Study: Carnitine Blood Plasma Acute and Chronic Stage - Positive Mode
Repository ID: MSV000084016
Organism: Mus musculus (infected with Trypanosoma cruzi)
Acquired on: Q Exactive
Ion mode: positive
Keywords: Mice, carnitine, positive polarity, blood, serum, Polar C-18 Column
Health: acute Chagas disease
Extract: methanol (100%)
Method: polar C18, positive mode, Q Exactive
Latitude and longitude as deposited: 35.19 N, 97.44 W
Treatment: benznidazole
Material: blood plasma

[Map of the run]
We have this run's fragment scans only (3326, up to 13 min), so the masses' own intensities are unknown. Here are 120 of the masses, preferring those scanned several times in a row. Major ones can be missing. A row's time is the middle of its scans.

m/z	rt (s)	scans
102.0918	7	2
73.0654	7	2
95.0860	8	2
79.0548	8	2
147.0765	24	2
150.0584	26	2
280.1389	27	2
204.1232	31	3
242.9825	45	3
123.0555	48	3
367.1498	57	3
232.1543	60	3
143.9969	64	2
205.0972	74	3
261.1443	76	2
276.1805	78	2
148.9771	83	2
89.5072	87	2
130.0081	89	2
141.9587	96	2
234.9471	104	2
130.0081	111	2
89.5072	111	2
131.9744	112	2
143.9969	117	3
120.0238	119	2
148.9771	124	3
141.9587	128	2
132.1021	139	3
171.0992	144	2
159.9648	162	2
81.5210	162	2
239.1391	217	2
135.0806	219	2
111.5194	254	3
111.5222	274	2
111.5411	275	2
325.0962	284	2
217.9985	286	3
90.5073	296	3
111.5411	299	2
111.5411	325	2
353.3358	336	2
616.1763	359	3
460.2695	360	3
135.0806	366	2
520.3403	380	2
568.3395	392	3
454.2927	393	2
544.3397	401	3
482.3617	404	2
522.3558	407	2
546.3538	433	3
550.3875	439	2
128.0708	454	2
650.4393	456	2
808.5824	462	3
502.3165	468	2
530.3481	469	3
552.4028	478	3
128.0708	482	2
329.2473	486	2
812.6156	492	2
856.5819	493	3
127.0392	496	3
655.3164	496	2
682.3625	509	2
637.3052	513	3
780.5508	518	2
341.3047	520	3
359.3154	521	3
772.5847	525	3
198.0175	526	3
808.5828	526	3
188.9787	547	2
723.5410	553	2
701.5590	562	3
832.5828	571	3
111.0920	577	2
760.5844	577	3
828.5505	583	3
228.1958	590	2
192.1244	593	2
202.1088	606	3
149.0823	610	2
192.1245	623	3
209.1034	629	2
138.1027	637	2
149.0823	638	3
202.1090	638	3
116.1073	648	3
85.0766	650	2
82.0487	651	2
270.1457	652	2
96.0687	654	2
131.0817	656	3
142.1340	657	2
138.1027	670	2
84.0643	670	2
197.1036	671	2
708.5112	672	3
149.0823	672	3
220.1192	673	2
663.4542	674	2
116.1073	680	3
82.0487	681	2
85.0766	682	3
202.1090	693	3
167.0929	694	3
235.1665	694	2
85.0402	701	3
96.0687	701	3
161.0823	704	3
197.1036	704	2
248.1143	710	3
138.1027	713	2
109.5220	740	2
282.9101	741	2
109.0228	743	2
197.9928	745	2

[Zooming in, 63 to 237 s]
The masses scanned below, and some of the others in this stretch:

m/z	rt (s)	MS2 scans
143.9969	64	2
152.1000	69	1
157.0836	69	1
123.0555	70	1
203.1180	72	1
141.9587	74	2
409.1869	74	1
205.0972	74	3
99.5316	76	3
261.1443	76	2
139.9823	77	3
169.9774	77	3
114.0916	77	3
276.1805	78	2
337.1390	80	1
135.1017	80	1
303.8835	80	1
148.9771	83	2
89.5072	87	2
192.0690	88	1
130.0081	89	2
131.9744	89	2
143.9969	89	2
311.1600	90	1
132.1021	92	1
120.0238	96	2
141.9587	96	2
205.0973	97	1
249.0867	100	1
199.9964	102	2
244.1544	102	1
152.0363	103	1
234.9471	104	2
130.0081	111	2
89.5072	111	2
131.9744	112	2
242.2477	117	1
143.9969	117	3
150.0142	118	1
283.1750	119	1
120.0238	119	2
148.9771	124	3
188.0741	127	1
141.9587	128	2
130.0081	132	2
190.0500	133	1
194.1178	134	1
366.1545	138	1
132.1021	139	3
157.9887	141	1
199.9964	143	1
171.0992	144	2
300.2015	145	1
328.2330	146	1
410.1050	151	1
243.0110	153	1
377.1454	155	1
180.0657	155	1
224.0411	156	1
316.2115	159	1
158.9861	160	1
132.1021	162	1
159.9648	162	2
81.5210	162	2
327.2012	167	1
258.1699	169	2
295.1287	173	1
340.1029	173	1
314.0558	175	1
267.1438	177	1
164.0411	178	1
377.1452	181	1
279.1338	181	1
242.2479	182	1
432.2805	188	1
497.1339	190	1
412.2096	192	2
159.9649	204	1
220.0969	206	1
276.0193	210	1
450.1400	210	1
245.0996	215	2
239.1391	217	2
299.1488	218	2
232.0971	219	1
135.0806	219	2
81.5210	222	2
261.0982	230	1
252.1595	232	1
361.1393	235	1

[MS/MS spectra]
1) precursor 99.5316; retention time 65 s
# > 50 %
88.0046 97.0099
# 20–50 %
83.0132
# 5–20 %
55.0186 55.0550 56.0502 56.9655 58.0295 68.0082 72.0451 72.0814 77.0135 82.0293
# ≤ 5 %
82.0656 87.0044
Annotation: Unknown.

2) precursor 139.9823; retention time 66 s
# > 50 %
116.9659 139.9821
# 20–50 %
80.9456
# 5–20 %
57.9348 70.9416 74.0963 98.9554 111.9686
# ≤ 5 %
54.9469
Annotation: Likely inorganic or metal-containing ion. Estimated probability 0.80.

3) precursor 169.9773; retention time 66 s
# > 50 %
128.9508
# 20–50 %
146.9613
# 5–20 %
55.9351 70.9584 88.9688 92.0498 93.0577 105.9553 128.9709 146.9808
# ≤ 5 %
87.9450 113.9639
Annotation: Likely inorganic or metal-containing ion. Estimated probability 0.80.

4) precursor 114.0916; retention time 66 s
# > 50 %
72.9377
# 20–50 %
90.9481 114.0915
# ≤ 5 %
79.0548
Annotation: Tentative composition C6H12NO+. Much of the strong signal is not assigned to this ion.

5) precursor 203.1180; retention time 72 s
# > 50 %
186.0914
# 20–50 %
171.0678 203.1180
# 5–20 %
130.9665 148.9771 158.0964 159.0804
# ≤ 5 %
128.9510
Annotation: C12H15N2O+; most likely C12H14N2O as [M+H]+. No structure assigned. Estimated probability 0.86.
Annotated peaks:
  203.1180 = precursor
  186.0914 = C12H12NO+ loss of NH3
  171.0678 = C11H9NO+•
  159.0804 = C11H11O+ loss of CH4N2
  158.0964 = C11H12N+ loss of CH3NO

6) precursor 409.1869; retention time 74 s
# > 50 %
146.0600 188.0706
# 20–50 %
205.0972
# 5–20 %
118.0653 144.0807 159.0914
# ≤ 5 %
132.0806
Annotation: The ion is C22H25N4O4+. Estimated probability 0.99. Likely class: Indoles and derivatives.
Annotated peaks:
  205.0972 = C11H13N2O2+
  188.0706 = C11H10NO2+
  159.0914 = C10H11N2+
  146.0600 = C9H8NO+
  144.0807 = C10H10N+
  132.0806 = C9H10N+
  118.0653 = C8H8N+

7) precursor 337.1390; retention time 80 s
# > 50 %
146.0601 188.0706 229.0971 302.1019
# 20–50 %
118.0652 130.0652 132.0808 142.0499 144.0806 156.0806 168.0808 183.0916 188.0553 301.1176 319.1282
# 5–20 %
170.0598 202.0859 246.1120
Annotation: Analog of 1-beta-D-Glucopyranosyl-L-tryptophan (NC(Cc1cn(C2OC(CO)C(O)C(O)C2O)c2ccccc12)C(=O)O); mass difference -30.0106, -CH2O. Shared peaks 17, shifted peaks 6. Ion C16H21N2O6+, neutral C16H20N2O6. Treat the relationship as a lead only.
Annotated peaks:
  302.1019 = C16H16NO5+ loss of H2O + NH3
  229.0971 = C13H13N2O2+ loss of C3H8O4
  202.0859 = C12H12NO2+ loss of C4H9NO4
  188.0706 = C11H10NO2+ loss of C5H11NO4
  188.0553 = C7H10NO5+ loss of C9H11NO
  183.0916 = C12H11N2+ loss of C4H10O6
  170.0598 = C11H8NO+ loss of C5H13NO5
  168.0808 = C12H10N+ loss of C4H11NO6
  156.0806 = C11H10N+ loss of C5H11NO6
  146.0601 = C9H8NO+ loss of C7H13NO5
  144.0806 = C10H10N+ loss of C6H11NO6
  142.0499 = C6H8NO3+ loss of C10H13NO3
  132.0808 = C9H10N+
  130.0652 = C9H8N+
  118.0652 = C8H8N+

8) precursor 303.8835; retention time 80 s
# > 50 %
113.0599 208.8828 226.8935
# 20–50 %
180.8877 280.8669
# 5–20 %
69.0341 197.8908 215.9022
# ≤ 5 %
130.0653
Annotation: Likely inorganic or metal-containing ion. Estimated probability 0.80.

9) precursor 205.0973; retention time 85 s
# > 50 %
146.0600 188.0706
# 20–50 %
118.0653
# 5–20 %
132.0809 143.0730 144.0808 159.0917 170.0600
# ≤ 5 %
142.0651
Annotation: Neutral formula C11H12N2O2 ([M+H]+); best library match Tryptophan, SMILES NC(Cc1c[nH]c2ccccc12)C(=O)O. (Organoheterocyclic compounds > Indoles and derivatives).
Annotated peaks:
  188.0706 = C11H10NO2+ loss of NH3
  170.0600 = C11H8NO+ loss of H2O + NH3
  159.0917 = C10H11N2+ tryptophan immonium
  146.0600 = C9H8NO+ loss of C2H5NO
  144.0808 = C10H10N+ loss of CH3NO2
  142.0651 = C10H8N+ loss of CH5NO2
  132.0809 = C9H10N+ loss of C2H3NO2
  118.0653 = C8H8N+ loss of C3H5NO2

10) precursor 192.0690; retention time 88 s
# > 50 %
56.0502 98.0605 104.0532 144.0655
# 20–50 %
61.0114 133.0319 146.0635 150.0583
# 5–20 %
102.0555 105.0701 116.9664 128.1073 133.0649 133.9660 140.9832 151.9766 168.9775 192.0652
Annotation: Level 2: N-acetyl-dl-methionine | C7H13NO3S | [M+H]+ | CSCCC(NC(C)=O)C(=O)O Alternative with the same formula: CCCC(=O)NC(CS)C(=O)O. Class: Organic acids and derivatives / Carboxylic acids and derivatives.
Annotated peaks:
  150.0583 = C5H12NO2S+ loss of C2H2O
  146.0635 = C6H12NOS+ loss of CH2O2
  144.0655 = C6H10NO3+ loss of CH4S
  133.0319 = C5H9O2S+ loss of C2H5NO
  104.0532 = C4H10NS+ loss of C3H4O3
  102.0555 = C4H8NO2+ loss of C3H6OS
  98.0605 = C5H8NO+ loss of C2H6O2S
  61.0114 = C2H5S+ loss of C5H9NO3
  56.0502 = C3H6N+ loss of C4H8O3S

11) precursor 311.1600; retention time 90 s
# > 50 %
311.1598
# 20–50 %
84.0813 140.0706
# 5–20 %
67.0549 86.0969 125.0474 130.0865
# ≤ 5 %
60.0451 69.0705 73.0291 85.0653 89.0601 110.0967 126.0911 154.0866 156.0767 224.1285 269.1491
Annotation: C15H23N2O5+; most likely C15H22N2O5 as [M+H]+. No structure assigned. Estimated probability 0.97. Likely class: Carboxylic acids and derivatives.
Candidates for C15H22N2O5 [M+H]+, with the chance of each:
  7% COc1cn(CCCCC(NC(C)=O)C(=O)O)c(C)cc1=O (in silico)
  3% CCc1c(O)c(=O)ccn1CCCCC(NC(C)=O)C(=O)O (in silico)
  90% something else
Annotated peaks:
  311.1598 = precursor
  224.1285 = C12H18NO3+ loss of C3H5NO2
  154.0866 = C8H12NO2+ loss of C7H11NO3
  140.0706 = C7H10NO2+ loss of C8H13NO3
  130.0865 = C6H12NO2+ loss of C9H11NO3
  126.0911 = C7H12NO+ loss of C8H11NO4
  125.0474 = C6H7NO2+•
  110.0967 = C7H12N+
  89.0601 = C4H9O2+
  86.0969 = C5H12N+
  85.0653 = C5H9O+
  84.0813 = C5H10N+
  73.0291 = C3H5O2+
  69.0705 = C5H9+
  67.0549 = C5H7+
  60.0451 = C2H6NO+

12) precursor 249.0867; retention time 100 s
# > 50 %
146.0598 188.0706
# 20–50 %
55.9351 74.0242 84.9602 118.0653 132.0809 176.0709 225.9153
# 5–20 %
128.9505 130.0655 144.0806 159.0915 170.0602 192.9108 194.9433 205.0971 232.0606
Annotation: C12H13N2O4+; most likely C12H12N2O4 as [M+H]+. No structure assigned. Estimated probability 0.96.
Candidates for C12H12N2O4 [M+H]+, with the chance of each:
  11% 2-(carboxyamino)-3-(1H-indol-3-yl)propanoic acid, O=C(O)NC(Cc1c[nH]c2ccccc12)C(=O)O
  3% 3-(2-amino-2-carboxyethyl)indole-1-carboxylic acid, NC(Cc1cn(C(=O)O)c2ccccc12)C(=O)O
  86% something else
Annotated peaks:
  232.0606 = C12H10NO4+ loss of NH3
  205.0971 = C11H13N2O2+ loss of CO2
  188.0706 = C11H10NO2+ loss of CH3NO2
  176.0709 = C10H10NO2+ loss of C2H3NO2
  170.0602 = C11H8NO+ loss of CH5NO3
  159.0915 = C10H11N2+ loss of C2H2O4
  146.0598 = C9H8NO+ loss of C3H5NO3
  144.0806 = C10H10N+ loss of C2H3NO4
  132.0809 = C9H10N+ loss of C3H3NO4
  130.0655 = C9H8N+ loss of C3H5NO4
  118.0653 = C8H8N+ loss of C4H5NO4
  74.0242 = C2H4NO2+ loss of C10H9NO2

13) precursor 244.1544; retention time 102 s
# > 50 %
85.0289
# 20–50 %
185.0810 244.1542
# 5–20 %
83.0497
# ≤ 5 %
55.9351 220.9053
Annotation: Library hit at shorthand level: CAR 5:1 | C12H22NO4 | [M]+. Double-bond position and branching are not determined. Belongs to acylcarnitine.
Annotated peaks:
  244.1542 = precursor
  185.0810 = C9H13O4+ loss of C3H9N
  85.0289 = C4H5O2+ loss of C8H17NO2
  83.0497 = C5H7O+ loss of C7H15NO3

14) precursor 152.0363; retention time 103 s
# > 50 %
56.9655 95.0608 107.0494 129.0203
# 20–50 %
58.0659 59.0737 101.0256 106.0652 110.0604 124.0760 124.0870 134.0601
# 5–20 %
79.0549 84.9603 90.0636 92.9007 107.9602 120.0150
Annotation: Unassigned.

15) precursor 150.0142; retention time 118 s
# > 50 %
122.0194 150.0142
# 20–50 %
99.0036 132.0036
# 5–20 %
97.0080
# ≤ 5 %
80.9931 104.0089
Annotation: Losses from the precursor: H2O to 132.0036, CO to 122.0194.

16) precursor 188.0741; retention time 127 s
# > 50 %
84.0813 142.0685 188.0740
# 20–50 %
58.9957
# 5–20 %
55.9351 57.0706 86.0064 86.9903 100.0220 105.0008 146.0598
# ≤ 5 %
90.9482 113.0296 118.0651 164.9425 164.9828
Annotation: C8H14NO2S+; most likely C8H13NO2S as [M+H]+. No structure assigned. Estimated probability 0.90. Likely class: Carboxylic acids and derivatives.
Candidates for C8H13NO2S [M+H]+, with the chance of each:
  34% 2-butan-2-yl-4,5-dihydro-1,3-thiazole-4-carboxylic acid, CCC(C)C1=NC(C(=O)O)CS1
  11% CCCCC1=NC(C(=O)O)CS1 (in silico)
  55% something else
Annotated peaks:
  188.0740 = precursor
  142.0685 = C7H12NS+ loss of CH2O2
  118.0651 = C8H8N+
  105.0008 = C3H5O2S+ loss of C5H9N
  100.0220 = C4H6NS+ loss of C4H8O2
  86.9903 = C3H3OS+ loss of C5H11NO
  86.0064 = C3H4NS+ loss of C5H10O2
  84.0813 = C5H10N+ loss of C3H4O2S
  58.9957 = C2H3S+ loss of C6H11NO2
  57.0706 = C4H9+ loss of C4H5NO2S

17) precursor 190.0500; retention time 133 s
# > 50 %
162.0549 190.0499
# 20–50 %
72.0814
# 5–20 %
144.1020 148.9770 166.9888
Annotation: C10H8NO3+; most likely C10H7NO3 as [M+H]+. No structure assigned. Estimated probability 0.95.
Annotated peaks:
  190.0499 = precursor
  162.0549 = C9H8NO2+ loss of CO

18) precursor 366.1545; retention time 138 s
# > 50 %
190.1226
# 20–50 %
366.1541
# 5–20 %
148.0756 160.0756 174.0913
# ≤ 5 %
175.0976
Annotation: C18H24NO7+; most likely C18H23NO7 as [M+H]+. No structure assigned. Estimated probability 0.92.
Annotated peaks:
  366.1541 = precursor
  190.1226 = C12H16NO+ loss of C6H8O6
  175.0976 = C8H15O4+ loss of C10H9NO3
  174.0913 = C11H12NO+ loss of C7H12O6
  160.0756 = C10H10NO+
  148.0756 = C9H10NO+

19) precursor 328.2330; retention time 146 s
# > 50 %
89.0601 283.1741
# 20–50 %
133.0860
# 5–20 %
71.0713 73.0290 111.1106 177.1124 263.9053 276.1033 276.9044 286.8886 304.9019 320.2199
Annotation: Tentative composition C14H34NO7+. The call may need more than this one scan.

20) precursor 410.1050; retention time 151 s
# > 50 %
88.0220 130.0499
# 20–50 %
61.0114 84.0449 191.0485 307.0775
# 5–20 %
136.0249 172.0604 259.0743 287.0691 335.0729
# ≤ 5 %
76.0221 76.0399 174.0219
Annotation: C14H24N3O7S2+; most likely C14H23N3O7S2 as [M+H]+. No structure assigned. Estimated probability 0.99. Likely class: Carboxylic acids and derivatives.
Candidates for C14H23N3O7S2 [M+H]+, with the chance of each:
  21% CSCSCC(NC(=O)CCC(NC(C)=O)C(=O)O)C(=O)NCC(=O)O (in silico)
  8% CSCSCC(NC(=O)C(CCC(=O)O)NC(C)=O)C(=O)NCC(=O)O
  71% something else
Annotated peaks:
  335.0729 = C12H19N2O5S2+ loss of C2H5NO2
  172.0604 = C7H10NO4+
  130.0499 = C5H8NO3+
  88.0220 = C3H6NS+
  84.0449 = C4H6NO+
  76.0399 = C2H6NO2+
  76.0221 = C2H6NS+
  61.0114 = C2H5S+

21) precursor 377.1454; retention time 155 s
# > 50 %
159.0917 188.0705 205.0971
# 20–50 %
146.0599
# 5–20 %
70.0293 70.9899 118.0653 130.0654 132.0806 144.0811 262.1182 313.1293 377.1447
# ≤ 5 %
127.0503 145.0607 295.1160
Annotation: Likely NC(CC(=O)O)C(=O)NCC(=O)NC(Cc1c[nH]c2ccccc12)C(=O)O or a close isomer (C17H20N4O6, [M+H]+). Estimated probability 0.74.
Annotated peaks:
  377.1447 = precursor
  313.1293 = C16H17N4O3+ loss of CH2O2 + H2O
  205.0971 = C11H13N2O2+ loss of C6H8N2O4
  188.0705 = C11H10NO2+ loss of C6H11N3O4
  159.0917 = C10H11N2+
  146.0599 = C9H8NO+
  145.0607 = C5H9N2O3+
  144.0811 = C10H10N+
  132.0806 = C9H10N+
  130.0654 = C9H8N+
  127.0503 = C5H7N2O2+
  118.0653 = C8H8N+
  70.0293 = C3H4NO+

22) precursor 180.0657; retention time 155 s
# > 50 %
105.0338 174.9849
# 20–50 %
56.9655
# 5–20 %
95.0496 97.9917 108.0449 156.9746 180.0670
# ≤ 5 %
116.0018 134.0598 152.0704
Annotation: The ion is C9H10NO3+. Estimated probability 1.00. Likely class: Benzene and substituted derivatives.
Annotated peaks:
  180.0670 = precursor
  152.0704 = C8H10NO2+ loss of CO
  134.0598 = C8H8NO+ loss of CH2O2
  108.0449 = C6H6NO+ loss of C3H4O2
  105.0338 = C7H5O+ loss of C2H5NO2
  95.0496 = C6H7O+ loss of C3H3NO2

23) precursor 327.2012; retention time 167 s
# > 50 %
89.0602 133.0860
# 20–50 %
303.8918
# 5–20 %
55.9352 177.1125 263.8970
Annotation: C14H30O8, seen as [M+H]+; assigned to heptaethylene glycol, OCCOCCOCCOCCOCCOCCOCCO. Estimated probability 0.92. Likely class: Organooxygen compounds. A better scan would help confirm this.
Candidates for C14H30O8 [M+H]+, with the chance of each:
  92% heptaethylene glycol, OCCOCCOCCOCCOCCOCCOCCO
  8% something else
Annotated peaks:
  177.1125 = C8H17O4+ loss of C6H14O4
  133.0860 = C6H13O3+ loss of C8H18O5
  89.0602 = C4H9O2+

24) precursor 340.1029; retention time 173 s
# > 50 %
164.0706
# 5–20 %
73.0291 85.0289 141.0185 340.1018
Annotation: The ion is C15H18NO8+. Estimated probability 1.00. Likely class: Organooxygen compounds.
Annotated peaks:
  340.1018 = precursor
  164.0706 = C9H10NO2+ loss of C6H8O6
  141.0185 = C6H5O4+ loss of C9H13NO4
  85.0289 = C4H5O2+
  73.0291 = C3H5O2+

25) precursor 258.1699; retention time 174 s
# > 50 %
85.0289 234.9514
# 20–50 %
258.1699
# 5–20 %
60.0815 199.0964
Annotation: acylcarnitine; CAR 6:1; C13H23NO4; [M+H]+.
Annotated peaks:
  258.1699 = precursor
  199.0964 = C10H15O4+ loss of C3H9N
  85.0289 = C4H5O2+ loss of C9H19NO2
  60.0815 = C3H10N+ loss of C10H14O4

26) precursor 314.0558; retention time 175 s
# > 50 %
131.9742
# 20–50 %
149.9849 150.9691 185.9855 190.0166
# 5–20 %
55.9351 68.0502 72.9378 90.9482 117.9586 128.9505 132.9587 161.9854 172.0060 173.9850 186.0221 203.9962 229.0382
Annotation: Likely inorganic or metal-containing ion. Estimated probability 0.80.

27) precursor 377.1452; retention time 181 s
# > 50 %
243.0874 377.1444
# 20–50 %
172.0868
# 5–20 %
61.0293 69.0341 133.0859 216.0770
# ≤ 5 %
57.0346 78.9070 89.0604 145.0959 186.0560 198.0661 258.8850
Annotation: C17H20N4O6, [M+H]+: Riboflavin or an isomer (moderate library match). Cc1cc2nc3c(=O)[nH]c(=O)nc-3n(CC(O)C(O)C(O)CO)c2cc1C. (Pteridines and derivatives).
Annotated peaks:
  377.1444 = precursor
  216.0770 = C11H10N3O2+ loss of C6H11NO4
  198.0661 = C11H8N3O+ loss of C6H13NO5
  172.0868 = C10H10N3+
  69.0341 = C4H5O+
  61.0293 = C2H5O2+
  57.0346 = C3H5O+

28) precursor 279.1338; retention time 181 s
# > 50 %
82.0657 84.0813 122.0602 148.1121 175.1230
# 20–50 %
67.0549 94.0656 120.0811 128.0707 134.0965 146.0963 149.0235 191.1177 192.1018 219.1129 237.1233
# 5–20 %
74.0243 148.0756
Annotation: Tentative composition C14H19N2O4+. Estimated probability 0.52.
Annotated peaks:
  237.1233 = C12H17N2O3+ loss of C2H2O
  219.1129 = C12H15N2O2+ loss of C2H4O2
  192.1018 = C11H14NO2+ loss of C3H5NO2
  191.1177 = C11H15N2O+ loss of C3H4O3
  175.1230 = C11H15N2+ loss of C3H4O4
  149.0235 = C8H5O3+ loss of C6H14N2O
  148.1121 = C10H14N+ loss of C4H5NO4
  148.0756 = C9H10NO+ loss of C5H9NO3
  146.0963 = C10H12N+ loss of C4H7NO4
  134.0965 = C9H12N+ loss of C5H7NO4
  128.0707 = C6H10NO2+ loss of C8H9NO2
  122.0602 = C7H8NO+ loss of C7H11NO3
  120.0811 = C8H10N+ loss of C6H9NO4
  94.0656 = C6H8N+ loss of C8H11NO4
  84.0813 = C5H10N+ loss of C9H9NO4
  82.0657 = C5H8N+ loss of C9H11NO4
  74.0243 = C2H4NO2+
  67.0549 = C5H7+

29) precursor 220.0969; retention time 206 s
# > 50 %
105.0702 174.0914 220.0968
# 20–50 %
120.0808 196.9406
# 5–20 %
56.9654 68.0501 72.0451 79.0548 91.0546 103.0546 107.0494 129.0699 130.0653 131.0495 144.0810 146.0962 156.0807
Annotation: The ion is C12H14NO3+. Estimated probability 0.99. Likely class: Carboxylic acids and derivatives.
Annotated peaks:
  220.0968 = precursor
  174.0914 = C11H12NO+ loss of CH2O2
  156.0807 = C11H10N+ loss of CH2O2 + H2O
  146.0962 = C10H12N+ loss of C2H2O3
  144.0810 = C10H10N+ loss of C2H4O3
  131.0495 = C9H7O+ loss of C3H7NO2
  130.0653 = C9H8N+ loss of C3H6O3
  129.0699 = C10H9+ loss of C2H5NO3
  120.0808 = C8H10N+ loss of C4H4O3
  107.0494 = C7H7O+ loss of C5H7NO2
  105.0702 = C8H9+ loss of C4H5NO3
  103.0546 = C8H7+ loss of C4H7NO3
  91.0546 = C7H7+ loss of C5H7NO3
  79.0548 = C6H7+ loss of C6H7NO3
  72.0451 = C3H6NO+ loss of C9H8O2
  68.0501 = C4H6N+ loss of C8H8O3

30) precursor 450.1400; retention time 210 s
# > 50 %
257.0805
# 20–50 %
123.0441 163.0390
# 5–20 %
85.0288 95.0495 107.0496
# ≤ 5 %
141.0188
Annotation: C21H24NO10+; most likely C21H20O10 as [M+NH4]+. No structure assigned. Estimated probability 1.00. Likely class: Isoflavonoids.
Candidates for C21H20O10 [M+NH4]+, with the chance of each:
  18% O=C1c2ccc(O)cc2OCC1c1ccc(OC2OC(C(=O)O)C(O)C(O)C2O)cc1 (in silico)
  11% Dihydrodaidzein 7-O-glucuronide, O=C1c2ccc(OC3OC(C(=O)O)C(O)C(O)C3O)cc2OCC1c1ccc(O)cc1
  71% something else
Annotated peaks:
  257.0805 = C15H13O4+ loss of C6H11NO6
  163.0390 = C9H7O3+
  141.0188 = C6H5O4+
  123.0441 = C7H7O2+
  107.0496 = C7H7O+
  95.0495 = C6H7O+
  85.0288 = C4H5O2+

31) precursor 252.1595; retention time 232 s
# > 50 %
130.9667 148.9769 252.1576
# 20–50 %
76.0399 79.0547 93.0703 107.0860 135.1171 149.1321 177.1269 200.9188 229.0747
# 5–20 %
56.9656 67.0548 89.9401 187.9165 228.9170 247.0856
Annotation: Losses from the precursor: C2H5NO2 to 177.1269. Low-mass fragments fit 135.1171 C10H15+, 107.0860 C8H11+, 93.0703 C7H9+, 79.0547 C6H7+, 76.0399 C2H6NO2+, 67.0548 C5H7+.

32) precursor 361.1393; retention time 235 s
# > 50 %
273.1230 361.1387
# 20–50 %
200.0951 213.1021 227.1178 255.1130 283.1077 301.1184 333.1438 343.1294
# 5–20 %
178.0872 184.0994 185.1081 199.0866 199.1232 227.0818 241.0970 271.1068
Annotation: C18H21N2O6+; most likely C18H20N2O6 as [M+H]+. No structure assigned. Estimated probability 0.95.
Candidates for C18H20N2O6 [M+H]+, with the chance of each:
  9% CC1=C(CCC(=O)O)C(=Cc2[nH]c(C=O)c(C)c2CCC(=O)O)NC1=O (in silico)
  3% Cc1c(-c2[nH]c(C=O)c(CCC(=O)O)c2C)[nH]c(C=O)c1CCC(=O)O (in silico)
  3% Cc1c(C=O)[nH]c(-c2[nH]c(C=O)c(C)c2CCC(=O)O)c1CCC(=O)O (in silico)
  85% something else
Annotated peaks:
  361.1387 = precursor
  343.1294 = C18H19N2O5+ loss of H2O
  301.1184 = C16H17N2O4+ loss of C2H4O2
  283.1077 = C16H15N2O3+ loss of C2H6O3
  255.1130 = C15H15N2O2+ loss of C3H6O4
  241.0970 = C14H13N2O2+ loss of C4H8O4
  227.1178 = C14H15N2O+ loss of C4H6O5
  227.0818 = C13H11N2O2+ loss of C5H10O4
  213.1021 = C13H13N2O+ loss of C5H8O5
  200.0951 = C12H12N2O+•
  199.1232 = C13H15N2+ loss of C5H6O6
  199.0866 = C12H11N2O+ loss of C6H10O5
  185.1081 = C12H13N2+ loss of C6H8O6
  178.0872 = C10H12NO2+ loss of C8H9NO4

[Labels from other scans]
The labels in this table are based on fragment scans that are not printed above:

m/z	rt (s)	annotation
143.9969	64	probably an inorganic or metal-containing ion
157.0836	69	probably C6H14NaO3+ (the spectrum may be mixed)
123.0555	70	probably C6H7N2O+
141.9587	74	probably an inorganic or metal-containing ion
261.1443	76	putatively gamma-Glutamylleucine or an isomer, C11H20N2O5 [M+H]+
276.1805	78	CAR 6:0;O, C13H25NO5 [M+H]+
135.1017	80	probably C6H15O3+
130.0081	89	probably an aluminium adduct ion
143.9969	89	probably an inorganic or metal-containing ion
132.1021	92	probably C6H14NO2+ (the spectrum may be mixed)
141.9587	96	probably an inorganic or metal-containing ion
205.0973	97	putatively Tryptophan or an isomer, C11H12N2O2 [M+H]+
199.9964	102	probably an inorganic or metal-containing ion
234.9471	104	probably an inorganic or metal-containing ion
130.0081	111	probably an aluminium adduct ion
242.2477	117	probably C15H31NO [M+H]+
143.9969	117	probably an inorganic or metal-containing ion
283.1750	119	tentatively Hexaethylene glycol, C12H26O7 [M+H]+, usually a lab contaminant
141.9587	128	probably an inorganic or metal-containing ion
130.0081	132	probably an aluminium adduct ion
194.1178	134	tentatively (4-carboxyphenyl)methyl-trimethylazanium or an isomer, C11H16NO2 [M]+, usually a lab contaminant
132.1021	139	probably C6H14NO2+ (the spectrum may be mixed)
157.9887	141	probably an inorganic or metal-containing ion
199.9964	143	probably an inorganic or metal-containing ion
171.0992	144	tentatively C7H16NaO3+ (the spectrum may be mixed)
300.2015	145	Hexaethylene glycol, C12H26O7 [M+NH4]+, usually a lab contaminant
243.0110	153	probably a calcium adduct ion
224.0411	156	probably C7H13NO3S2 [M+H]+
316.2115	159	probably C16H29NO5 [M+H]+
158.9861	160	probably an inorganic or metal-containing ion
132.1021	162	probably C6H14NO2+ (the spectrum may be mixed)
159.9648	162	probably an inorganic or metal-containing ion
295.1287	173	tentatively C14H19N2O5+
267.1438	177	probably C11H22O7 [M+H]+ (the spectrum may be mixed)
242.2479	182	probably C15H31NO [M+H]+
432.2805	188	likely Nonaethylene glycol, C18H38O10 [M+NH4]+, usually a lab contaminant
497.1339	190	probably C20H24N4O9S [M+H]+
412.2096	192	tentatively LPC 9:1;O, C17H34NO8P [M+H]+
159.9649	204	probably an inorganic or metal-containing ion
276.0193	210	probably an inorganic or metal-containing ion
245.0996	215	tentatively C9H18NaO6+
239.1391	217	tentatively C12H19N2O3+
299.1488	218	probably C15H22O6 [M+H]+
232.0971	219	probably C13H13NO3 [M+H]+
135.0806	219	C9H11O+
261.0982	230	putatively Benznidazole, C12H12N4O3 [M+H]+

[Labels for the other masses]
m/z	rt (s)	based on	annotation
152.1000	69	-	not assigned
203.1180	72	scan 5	probably C12H14N2O [M+H]+
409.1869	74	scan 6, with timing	probably [2M+H]+ of the molecule that gives 205.0972 (putatively Tryptophan)
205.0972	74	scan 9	putatively Tryptophan, C11H12N2O2 [M+H]+
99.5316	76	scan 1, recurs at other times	not assigned (perhaps background, or a peak's tail)
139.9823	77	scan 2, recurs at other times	probably an inorganic or metal-containing ion (perhaps background, or a peak's tail)
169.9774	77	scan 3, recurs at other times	probably an inorganic or metal-containing ion (perhaps background, or a peak's tail)
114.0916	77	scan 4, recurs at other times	tentatively C6H12NO+ (the spectrum may be mixed) (perhaps background, or a peak's tail)
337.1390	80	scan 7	C16H21N2O6+
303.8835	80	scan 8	probably an inorganic or metal-containing ion
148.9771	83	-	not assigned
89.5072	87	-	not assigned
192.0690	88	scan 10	putatively N-acetyl-dl-methionine or an isomer, C7H13NO3S [M+H]+
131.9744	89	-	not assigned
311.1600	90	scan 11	probably C15H22N2O5 [M+H]+
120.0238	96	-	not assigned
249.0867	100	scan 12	probably C12H12N2O4 [M+H]+
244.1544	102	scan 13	putatively CAR 5:1, C12H22NO4 [M]+
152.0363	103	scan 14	not assigned
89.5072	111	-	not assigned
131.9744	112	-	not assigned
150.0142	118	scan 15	not assigned
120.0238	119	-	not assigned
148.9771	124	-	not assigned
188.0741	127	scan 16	probably C8H13NO2S [M+H]+
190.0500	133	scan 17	probably C10H7NO3 [M+H]+
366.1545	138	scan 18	probably C18H23NO7 [M+H]+
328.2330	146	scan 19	tentatively C14H34NO7+
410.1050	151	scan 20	probably C14H23N3O7S2 [M+H]+
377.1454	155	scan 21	likely NC(CC(=O)O)C(=O)NCC(=O)NC(Cc1c[nH]c2ccccc12)C(=O)O or an isomer, C17H20N4O6 [M+H]+
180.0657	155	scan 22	C9H10NO3+
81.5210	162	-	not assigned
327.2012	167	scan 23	likely heptaethylene glycol, C14H30O8 [M+H]+, usually a lab contaminant
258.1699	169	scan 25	CAR 6:1, C13H23NO4 [M+H]+
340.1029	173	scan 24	C15H18NO8+
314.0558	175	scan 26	probably an inorganic or metal-containing ion
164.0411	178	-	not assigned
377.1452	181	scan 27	tentatively Riboflavin or an isomer, C17H20N4O6 [M+H]+
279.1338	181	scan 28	tentatively C14H19N2O4+
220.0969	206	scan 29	C12H14NO3+
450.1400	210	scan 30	probably C21H20O10 [M+NH4]+
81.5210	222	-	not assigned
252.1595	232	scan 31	not assigned
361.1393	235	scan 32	probably C18H20N2O6 [M+H]+

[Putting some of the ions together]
- At 74 s, 2 masses probably come from one molecule, putatively Tryptophan (C11H12N2O2): 205.0972 [M+H]+ and 409.1869 [2M+H]+.